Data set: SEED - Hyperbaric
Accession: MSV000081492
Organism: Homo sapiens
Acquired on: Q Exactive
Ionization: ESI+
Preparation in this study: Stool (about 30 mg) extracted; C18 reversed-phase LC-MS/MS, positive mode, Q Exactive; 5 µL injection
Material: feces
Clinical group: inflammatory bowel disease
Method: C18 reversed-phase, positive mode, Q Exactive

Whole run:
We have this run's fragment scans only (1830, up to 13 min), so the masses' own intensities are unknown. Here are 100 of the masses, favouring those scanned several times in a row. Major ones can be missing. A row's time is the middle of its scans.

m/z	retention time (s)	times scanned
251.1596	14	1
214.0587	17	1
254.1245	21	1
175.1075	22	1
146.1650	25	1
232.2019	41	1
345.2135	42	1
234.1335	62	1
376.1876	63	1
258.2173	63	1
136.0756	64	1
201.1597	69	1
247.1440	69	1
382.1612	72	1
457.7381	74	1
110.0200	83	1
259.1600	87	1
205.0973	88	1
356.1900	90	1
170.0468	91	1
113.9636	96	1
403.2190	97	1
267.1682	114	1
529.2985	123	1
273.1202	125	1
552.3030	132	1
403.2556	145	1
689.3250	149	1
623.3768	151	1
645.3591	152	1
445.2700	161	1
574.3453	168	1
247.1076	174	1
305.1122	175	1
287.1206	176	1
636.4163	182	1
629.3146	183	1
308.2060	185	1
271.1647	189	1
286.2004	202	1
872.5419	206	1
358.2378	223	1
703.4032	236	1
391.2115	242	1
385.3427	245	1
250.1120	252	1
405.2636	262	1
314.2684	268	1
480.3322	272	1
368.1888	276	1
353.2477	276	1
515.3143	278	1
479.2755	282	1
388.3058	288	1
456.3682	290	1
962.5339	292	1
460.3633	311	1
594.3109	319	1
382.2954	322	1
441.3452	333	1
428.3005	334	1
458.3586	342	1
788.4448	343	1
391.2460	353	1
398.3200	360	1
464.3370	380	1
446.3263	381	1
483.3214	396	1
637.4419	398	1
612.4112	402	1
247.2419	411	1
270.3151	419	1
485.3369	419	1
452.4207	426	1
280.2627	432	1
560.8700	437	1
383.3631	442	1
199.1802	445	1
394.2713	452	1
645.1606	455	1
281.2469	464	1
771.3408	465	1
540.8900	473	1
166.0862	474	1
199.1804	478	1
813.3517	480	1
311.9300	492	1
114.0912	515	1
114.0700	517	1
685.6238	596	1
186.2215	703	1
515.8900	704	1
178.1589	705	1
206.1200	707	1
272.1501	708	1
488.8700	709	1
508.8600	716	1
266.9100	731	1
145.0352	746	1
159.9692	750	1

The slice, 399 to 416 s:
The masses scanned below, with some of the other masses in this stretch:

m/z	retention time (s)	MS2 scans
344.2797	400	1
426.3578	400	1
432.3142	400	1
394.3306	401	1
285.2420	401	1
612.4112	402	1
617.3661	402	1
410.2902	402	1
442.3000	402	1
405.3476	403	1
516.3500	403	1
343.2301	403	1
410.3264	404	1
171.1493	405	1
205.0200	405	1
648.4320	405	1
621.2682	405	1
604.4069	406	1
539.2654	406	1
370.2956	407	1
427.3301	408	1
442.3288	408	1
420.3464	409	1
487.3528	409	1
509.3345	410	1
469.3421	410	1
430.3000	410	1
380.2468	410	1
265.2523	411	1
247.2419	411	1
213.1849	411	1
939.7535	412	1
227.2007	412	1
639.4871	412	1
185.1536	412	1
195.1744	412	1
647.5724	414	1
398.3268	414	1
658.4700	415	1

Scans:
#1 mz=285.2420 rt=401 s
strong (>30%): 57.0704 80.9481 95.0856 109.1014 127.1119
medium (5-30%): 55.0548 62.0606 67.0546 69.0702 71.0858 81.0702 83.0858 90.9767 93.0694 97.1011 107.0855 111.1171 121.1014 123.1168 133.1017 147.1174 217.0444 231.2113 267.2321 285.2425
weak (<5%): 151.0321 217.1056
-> Ion formula C17H33O3+; adduct and structure open.
Annotated peaks:
55.0548 C4H7+
57.0704 C4H9+
67.0546 C5H7+
69.0702 C5H9+
71.0858 C5H11+
81.0702 C6H9+
83.0858 C6H11+
93.0694 C7H9+
95.0856 C7H11+
97.1011 C7H13+
107.0855 C8H11+
109.1014 C8H13+
111.1171 C8H15+
121.1014 C9H13+
123.1168 C9H15+
127.1119 C8H15O+
133.1017 C10H13+
147.1174 C11H15+
231.2113 C17H27+ (3 H2O lost)
267.2321 C17H31O2+ (H2O lost)
285.2425 C17H33O3+ (precursor)

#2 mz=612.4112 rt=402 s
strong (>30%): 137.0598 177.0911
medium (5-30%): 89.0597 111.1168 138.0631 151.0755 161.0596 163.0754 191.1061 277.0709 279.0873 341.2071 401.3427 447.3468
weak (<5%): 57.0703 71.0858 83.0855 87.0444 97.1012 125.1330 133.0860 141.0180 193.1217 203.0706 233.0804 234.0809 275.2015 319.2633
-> Likely formula C33H54O9 ([M+NH4]+, ion C33H58NO9+).
Annotated peaks:
111.1168 C8H15+
137.0598 C8H9O2+
151.0755 C9H11O2+
161.0596 C10H9O2+
163.0754 C10H11O2+
177.0911 C11H13O2+
191.1061 C12H15O2+
277.0709 C14H13O6+
279.0873 C14H15O6+
401.3427 C27H45O2+
447.3468 C28H47O4+

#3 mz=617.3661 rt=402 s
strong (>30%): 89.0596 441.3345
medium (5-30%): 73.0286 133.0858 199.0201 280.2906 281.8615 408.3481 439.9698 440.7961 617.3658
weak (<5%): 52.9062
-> Comes out with scan 2, and together they fit one molecule, C33H54O9, as [M+NH4]+ there and [M+Na]+ here. So this ion is probably C33H54NaO9+.
Annotated peaks:
73.0286 C3H5O2+
441.3345 C27H46NaO3+
617.3658 C33H54NaO9+ (precursor)

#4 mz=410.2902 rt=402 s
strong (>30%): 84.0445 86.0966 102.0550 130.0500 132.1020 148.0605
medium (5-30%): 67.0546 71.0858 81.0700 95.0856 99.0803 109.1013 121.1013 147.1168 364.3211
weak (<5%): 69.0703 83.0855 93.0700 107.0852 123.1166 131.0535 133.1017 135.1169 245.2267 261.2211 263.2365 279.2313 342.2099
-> Likely formula C23H39NO5 ([M+H]+, ion C23H40NO5+).
Annotated peaks:
67.0546 C5H7+
69.0703 C5H9+
71.0858 C5H11+
81.0700 C6H9+
84.0445 C4H6NO+
86.0966 C5H12N+
93.0700 C7H9+
95.0856 C7H11+
99.0803 C6H11O+
102.0550 C4H8NO2+
109.1013 C8H13+
121.1013 C9H13+
130.0500 C5H8NO3+
132.1020 C6H14NO2+
135.1169 C10H15+
147.1168 C11H15+
148.0605 C5H10NO4+
279.2313 C18H31O2+

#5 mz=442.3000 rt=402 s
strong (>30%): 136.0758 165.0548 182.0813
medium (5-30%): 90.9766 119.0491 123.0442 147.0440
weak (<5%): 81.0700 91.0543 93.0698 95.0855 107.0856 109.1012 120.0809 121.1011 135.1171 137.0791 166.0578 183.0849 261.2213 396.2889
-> By mass alone: 136.0758 C8H10NO+, 123.0442 C7H7O2+. Commonly read as 136.0758 (tyrosine immonium), though other structures fit.

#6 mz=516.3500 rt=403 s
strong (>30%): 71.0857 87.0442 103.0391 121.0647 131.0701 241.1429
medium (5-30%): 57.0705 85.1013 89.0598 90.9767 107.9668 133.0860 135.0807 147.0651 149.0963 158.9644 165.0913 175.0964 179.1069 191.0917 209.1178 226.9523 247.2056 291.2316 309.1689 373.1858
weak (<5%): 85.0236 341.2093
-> Tentatively CCCCCCCCCc1ccc(OCCOCCOCCOCCOCCOCC(=O)O)cc1 or a related isomer (C27H46O8, [M+NH4]+).
Chance of each structure for C27H46O8 [M+NH4]+:
CCCCCCCCCc1ccc(OCCOCCOCCOCCOCCOCC(=O)O)cc1, p=0.42
CCC(C)CCC(CC)c1ccc(OCCOCCOCCOCCOCCOCC(=O)O)cc1, p=0.08
other, p=0.50
Annotated peaks:
57.0705 C4H9+
71.0857 C5H11+
85.1013 C6H13+
87.0442 C4H7O2+
103.0391 C4H7O3+
121.0647 C8H9O+
131.0701 C6H11O3+
135.0807 C9H11O+
147.0651 C6H11O4+
149.0963 C10H13O+
165.0913 C10H13O2+
175.0964 C8H15O4+
179.1069 C11H15O2+
191.0917 C8H15O5+
209.1178 C12H17O3+
241.1429 C13H21O4+
247.2056 C17H27O+
291.2316 C19H31O2+
373.1858 C18H29O8+

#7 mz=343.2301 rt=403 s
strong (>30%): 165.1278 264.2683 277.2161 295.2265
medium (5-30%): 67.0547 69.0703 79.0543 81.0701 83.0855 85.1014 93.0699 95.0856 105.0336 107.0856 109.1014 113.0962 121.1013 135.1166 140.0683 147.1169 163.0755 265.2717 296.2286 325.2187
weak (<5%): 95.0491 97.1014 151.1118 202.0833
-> Neutral losses: CH4S to 295.2265. By mass alone: 165.1278 C11H17O+, 135.1166 C10H15+, 121.1013 C9H13+, 113.0962 C7H13O+, 109.1014 C8H13+, 107.0856 C8H11+, 95.0856 C7H11+, 93.0699 C7H9+, 85.1014 C6H13+, 83.0855 C6H11+, 81.0701 C6H9+, 79.0543 C6H7+, 69.0703 C5H9+, 67.0547 C5H7+.

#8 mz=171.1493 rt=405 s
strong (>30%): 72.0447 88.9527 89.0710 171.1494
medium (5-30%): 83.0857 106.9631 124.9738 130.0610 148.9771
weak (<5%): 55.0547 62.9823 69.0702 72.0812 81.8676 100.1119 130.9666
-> Likely formula C9H18N2O ([M+H]+, ion C9H19N2O+).
Chance of each structure for C9H18N2O [M+H]+:
3-Cyclohexyl-1,1-dimethylurea, CN(C)C(=O)NC1CCCCC1, p=0.31
1-Cyclohexyl-3-ethylurea, CCNC(=O)NC1CCCCC1, p=0.04
other, p=0.65
Annotated peaks:
72.0447 C3H6NO+ (C6H13N lost)
83.0857 C6H11+ (C3H8N2O lost)
89.0710 C3H9N2O+ (C6H10 lost)
100.1119 C6H14N+ (C3H5NO lost)
171.1494 C9H19N2O+ (precursor)

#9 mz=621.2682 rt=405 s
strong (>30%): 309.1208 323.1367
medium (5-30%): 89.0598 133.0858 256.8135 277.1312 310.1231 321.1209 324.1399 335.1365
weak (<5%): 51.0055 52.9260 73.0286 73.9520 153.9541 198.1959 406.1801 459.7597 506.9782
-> Likely formula C34H38N4O6 ([M+Na]+, ion C34H38N4NaO6+).
Annotated peaks:
277.1312 C16H18N2NaO+
309.1208 C16H18N2NaO3+
321.1209 C17H18N2NaO3+
323.1367 C17H20N2NaO3+
406.1801 C28H24NO2+

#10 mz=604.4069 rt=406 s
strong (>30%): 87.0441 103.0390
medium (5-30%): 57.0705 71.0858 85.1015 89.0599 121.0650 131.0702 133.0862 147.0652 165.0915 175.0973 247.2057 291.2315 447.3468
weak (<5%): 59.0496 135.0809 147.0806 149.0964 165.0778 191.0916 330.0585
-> Tentatively CCCCCCCCCc1ccc(OCCOCCOCCOCCOCCOCCOCCOCC(=O)O)cc1 or a related isomer (C31H54O10, [M+NH4]+). Likely class: Phenol ethers.
Chance of each structure for C31H54O10 [M+NH4]+:
CCCCCCCCCc1ccc(OCCOCCOCCOCCOCCOCCOCCOCC(=O)O)cc1, p=0.39
CCC(C)CCC(CC)c1ccc(OCCOCCOCCOCCOCCOCCOCCOCC(=O)O)cc1, p=0.05
CCCCCCC(C)(C)c1ccc(OCCOCCOCCOCCOCCOCCOCCOCC(=O)O)cc1 (in silico), p=0.03
other, p=0.53
Annotated peaks:
57.0705 C4H9+
71.0858 C5H11+
85.1015 C6H13+
87.0441 C4H7O2+
89.0599 C4H9O2+
103.0390 C4H7O3+
121.0650 C8H9O+
131.0702 C6H11O3+
133.0862 C6H13O3+
135.0809 C9H11O+
147.0652 C6H11O4+
147.0806 C10H11O+
165.0915 C10H13O2+
175.0973 C8H15O4+
247.2057 C17H27O+
291.2315 C19H31O2+
447.3468 C28H47O4+

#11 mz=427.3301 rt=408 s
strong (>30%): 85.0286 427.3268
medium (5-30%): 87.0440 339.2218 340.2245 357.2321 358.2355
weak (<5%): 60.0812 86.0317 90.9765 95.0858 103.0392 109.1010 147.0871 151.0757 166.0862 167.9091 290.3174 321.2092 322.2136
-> By mass alone: 87.0440 C4H7O2+, 85.0286 C4H5O2+. Commonly read as 85.0286 (the acylcarnitine marker), though other structures fit. Ranked ion formulas (unconfirmed): C27H43N2O2+, score 0.10.

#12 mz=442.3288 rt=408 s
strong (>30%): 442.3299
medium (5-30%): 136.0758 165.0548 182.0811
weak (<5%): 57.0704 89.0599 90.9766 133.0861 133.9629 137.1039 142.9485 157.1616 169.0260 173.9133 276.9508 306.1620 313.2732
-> Likely formula C26H45NO3 ([M+Na]+, ion C26H45NNaO3+). This ion alone may not settle the call.
Annotated peaks:
57.0704 C4H9+
136.0758 C8H10NO+
165.0548 C9H9O3+
182.0811 C9H12NO3+
313.2732 C19H37O3+
442.3299 C26H45NNaO3+ (precursor)

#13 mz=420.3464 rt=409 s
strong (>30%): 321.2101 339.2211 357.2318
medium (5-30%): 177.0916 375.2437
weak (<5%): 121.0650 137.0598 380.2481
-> Comes out with scan 12, and the two masses fit one molecule, C26H45NO3, as [M+Na]+ there and [M+H]+ here. The ion is then C26H46NO3+.

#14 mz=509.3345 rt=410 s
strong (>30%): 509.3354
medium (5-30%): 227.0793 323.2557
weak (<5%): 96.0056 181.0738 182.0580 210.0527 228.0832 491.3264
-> Ion formula probably C29H46N2NaO4+.
Annotated peaks:
96.0056 C2H3NNaO2+
181.0738 C10H10N2Na+
182.0580 C10H9NNaO+
210.0527 C11H9NNaO2+
227.0793 C11H12N2NaO2+
323.2557 C18H36NaO3+
491.3264 C29H44N2NaO3+ (H2O lost)
509.3354 C29H46N2NaO4+ (precursor)

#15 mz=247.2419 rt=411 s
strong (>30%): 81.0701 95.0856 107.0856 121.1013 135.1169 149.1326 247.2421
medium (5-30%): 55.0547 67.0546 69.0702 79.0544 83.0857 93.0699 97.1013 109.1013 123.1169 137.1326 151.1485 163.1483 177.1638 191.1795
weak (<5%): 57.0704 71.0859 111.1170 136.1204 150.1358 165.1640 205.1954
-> Ion formula C18H31+; adduct and structure open.
Annotated peaks:
55.0547 C4H7+
57.0704 C4H9+
67.0546 C5H7+
69.0702 C5H9+
71.0859 C5H11+
79.0544 C6H7+
81.0701 C6H9+
83.0857 C6H11+
93.0699 C7H9+
95.0856 C7H11+
97.1013 C7H13+
107.0856 C8H11+
109.1013 C8H13+
111.1170 C8H15+
121.1013 C9H13+
123.1169 C9H15+
135.1169 C10H15+
137.1326 C10H17+
149.1326 C11H17+ (C7H14 lost)
151.1485 C11H19+ (C7H12 lost)
163.1483 C12H19+ (C6H12 lost)
165.1640 C12H21+ (C6H10 lost)
177.1638 C13H21+ (C5H10 lost)
191.1795 C14H23+ (C4H8 lost)
205.1954 C15H25+ (C3H6 lost)
247.2421 C18H31+ (precursor)

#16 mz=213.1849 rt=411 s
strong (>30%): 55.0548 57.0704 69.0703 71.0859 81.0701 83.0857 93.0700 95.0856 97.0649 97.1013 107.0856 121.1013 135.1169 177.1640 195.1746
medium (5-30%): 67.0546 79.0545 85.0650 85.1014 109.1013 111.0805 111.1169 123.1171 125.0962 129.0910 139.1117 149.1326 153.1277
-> Ion formula C13H25O2+; adduct and structure open.
Chance of each structure:
13-Hydroxytridecanoic acid, O=C(O)CCCCCCCCCCCCO as [M+H-H2O]+, p=0.04
delta-Tridecalactone, CCCCCCCCC1CCCC(=O)O1 as [M+H]+, p=0.04
8-hydroxytridecanoic acid, CCCCCC(O)CCCCCCC(=O)O as [M+H-H2O]+, p=0.03
other, p=0.89
Annotated peaks:
55.0548 C4H7+
57.0704 C4H9+
67.0546 C5H7+
69.0703 C5H9+
71.0859 C5H11+
79.0545 C6H7+
81.0701 C6H9+
83.0857 C6H11+
85.0650 C5H9O+
85.1014 C6H13+
93.0700 C7H9+
95.0856 C7H11+
97.0649 C6H9O+
97.1013 C7H13+
107.0856 C8H11+
109.1013 C8H13+
111.0805 C7H11O+
111.1169 C8H15+
123.1171 C9H15+ (C4H10O2 lost)
125.0962 C8H13O+ (C5H12O lost)
129.0910 C7H13O2+ (C6H12 lost)
135.1169 C10H15+
139.1117 C9H15O+ (C4H10O lost)
149.1326 C11H17+
153.1277 C10H17O+ (C3H8O lost)
177.1640 C13H21+ (2 H2O lost)
195.1746 C13H23O+ (H2O lost)

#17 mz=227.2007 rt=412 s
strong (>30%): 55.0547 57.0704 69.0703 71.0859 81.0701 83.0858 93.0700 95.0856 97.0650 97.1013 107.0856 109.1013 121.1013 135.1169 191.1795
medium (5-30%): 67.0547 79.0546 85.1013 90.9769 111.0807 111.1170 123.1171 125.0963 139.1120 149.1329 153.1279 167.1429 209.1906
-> Ion formula C14H27O2+; adduct and structure open.
Annotated peaks:
55.0547 C4H7+
57.0704 C4H9+
67.0547 C5H7+
69.0703 C5H9+
71.0859 C5H11+
79.0546 C6H7+
81.0701 C6H9+
83.0858 C6H11+
85.1013 C6H13+
93.0700 C7H9+
95.0856 C7H11+
97.0650 C6H9O+
97.1013 C7H13+
107.0856 C8H11+
109.1013 C8H13+
111.0807 C7H11O+
111.1170 C8H15+
121.1013 C9H13+
123.1171 C9H15+
125.0963 C8H13O+
139.1120 C9H15O+ (C5H12O lost)
149.1329 C11H17+
153.1279 C10H17O+ (C4H10O lost)
167.1429 C11H19O+ (C3H8O lost)
191.1795 C14H23+ (2 H2O lost)
209.1906 C14H25O+ (H2O lost)

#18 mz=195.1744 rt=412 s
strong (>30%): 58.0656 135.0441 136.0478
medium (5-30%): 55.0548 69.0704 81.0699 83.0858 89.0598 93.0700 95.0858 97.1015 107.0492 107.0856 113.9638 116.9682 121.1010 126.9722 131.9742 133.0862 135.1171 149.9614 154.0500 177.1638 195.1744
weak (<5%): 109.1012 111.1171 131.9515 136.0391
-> Ion formula C13H23O+; adduct and structure open. Some main peaks are unassigned, so the spectrum may be mixed.

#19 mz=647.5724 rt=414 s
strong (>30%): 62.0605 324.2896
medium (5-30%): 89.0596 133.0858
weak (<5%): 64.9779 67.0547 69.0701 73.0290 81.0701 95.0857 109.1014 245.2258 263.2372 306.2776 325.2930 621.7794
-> Ion formula C40H75N2O4+; adduct and structure open.
Annotated peaks:
62.0605 C2H8NO+
81.0701 C6H9+
324.2896 C20H38NO2+

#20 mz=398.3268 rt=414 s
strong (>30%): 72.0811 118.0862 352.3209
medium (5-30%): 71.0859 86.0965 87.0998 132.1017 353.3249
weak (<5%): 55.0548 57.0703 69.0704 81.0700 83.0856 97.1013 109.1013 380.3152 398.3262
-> Ion formula C23H44NO4+; adduct and structure open. Likely class: Carboxylic acids and derivatives.
Annotated peaks:
55.0548 C4H7+
71.0859 C5H11+
72.0811 C4H10N+
86.0965 C5H12N+
118.0862 C5H12NO2+
132.1017 C6H14NO2+
352.3209 C22H42NO2+ (CH2O2 lost)
398.3262 C23H44NO4+ (precursor)

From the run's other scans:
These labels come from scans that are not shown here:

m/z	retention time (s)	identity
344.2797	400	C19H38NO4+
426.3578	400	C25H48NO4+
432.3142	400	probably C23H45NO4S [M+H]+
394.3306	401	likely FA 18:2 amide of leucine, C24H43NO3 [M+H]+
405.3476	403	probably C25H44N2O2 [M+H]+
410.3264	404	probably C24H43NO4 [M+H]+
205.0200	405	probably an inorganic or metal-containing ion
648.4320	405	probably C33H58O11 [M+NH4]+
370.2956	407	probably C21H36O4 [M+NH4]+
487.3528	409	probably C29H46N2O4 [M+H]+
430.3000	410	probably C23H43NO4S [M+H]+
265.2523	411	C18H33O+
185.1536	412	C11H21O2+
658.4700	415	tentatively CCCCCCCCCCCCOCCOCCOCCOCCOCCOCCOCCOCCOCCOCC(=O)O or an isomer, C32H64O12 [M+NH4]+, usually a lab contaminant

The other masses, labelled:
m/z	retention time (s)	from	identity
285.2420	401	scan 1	C17H33O3+
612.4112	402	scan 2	probably C33H54O9 [M+NH4]+
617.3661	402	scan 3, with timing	probably [M+Na]+ of the molecule that gives 612.4112 (C33H54O9)
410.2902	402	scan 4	probably C23H39NO5 [M+H]+
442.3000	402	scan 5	unassigned
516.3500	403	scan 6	tentatively CCCCCCCCCc1ccc(OCCOCCOCCOCCOCCOCC(=O)O)cc1 or an isomer, C27H46O8 [M+NH4]+, usually a lab contaminant
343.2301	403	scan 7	unassigned
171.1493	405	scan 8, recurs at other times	probably C9H18N2O [M+H]+ (perhaps background, or a peak's tail)
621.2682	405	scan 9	probably C34H38N4O6 [M+Na]+
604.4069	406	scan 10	tentatively CCCCCCCCCc1ccc(OCCOCCOCCOCCOCCOCCOCCOCC(=O)O)cc1 or an isomer, C31H54O10 [M+NH4]+, usually a lab contaminant
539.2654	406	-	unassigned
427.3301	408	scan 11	unassigned
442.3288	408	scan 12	probably C26H45NO3 [M+Na]+
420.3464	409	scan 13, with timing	probably [M+H]+ of the molecule that gives 442.3288 (C26H45NO3)
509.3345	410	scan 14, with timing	probably [M+Na]+ of the molecule that gives 487.3528 (C29H46N2O4)
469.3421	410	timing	probably [M+H-H2O]+ of the molecule that gives 487.3528 (C29H46N2O4)
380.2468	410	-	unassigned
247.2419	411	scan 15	C18H31+
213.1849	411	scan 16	C13H25O2+
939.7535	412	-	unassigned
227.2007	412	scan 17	C14H27O2+
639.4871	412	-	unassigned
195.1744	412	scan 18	probably C13H23O+ (the spectrum may be mixed)
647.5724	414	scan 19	C40H75N2O4+
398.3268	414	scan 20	C23H44NO4+

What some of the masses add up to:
- At 402 s, 2 masses probably come from one molecule, C33H54O9: 612.4112 [M+NH4]+ and 617.3661 [M+Na]+.
- At 408 s, 2 masses probably come from one molecule, C26H45NO3: 442.3288 [M+Na]+ and 420.3464 [M+H]+.
- At 409 s, 3 masses probably come from one molecule, C29H46N2O4: 487.3528 [M+H]+, 509.3345 [M+Na]+ and 469.3421 [M+H-H2O]+.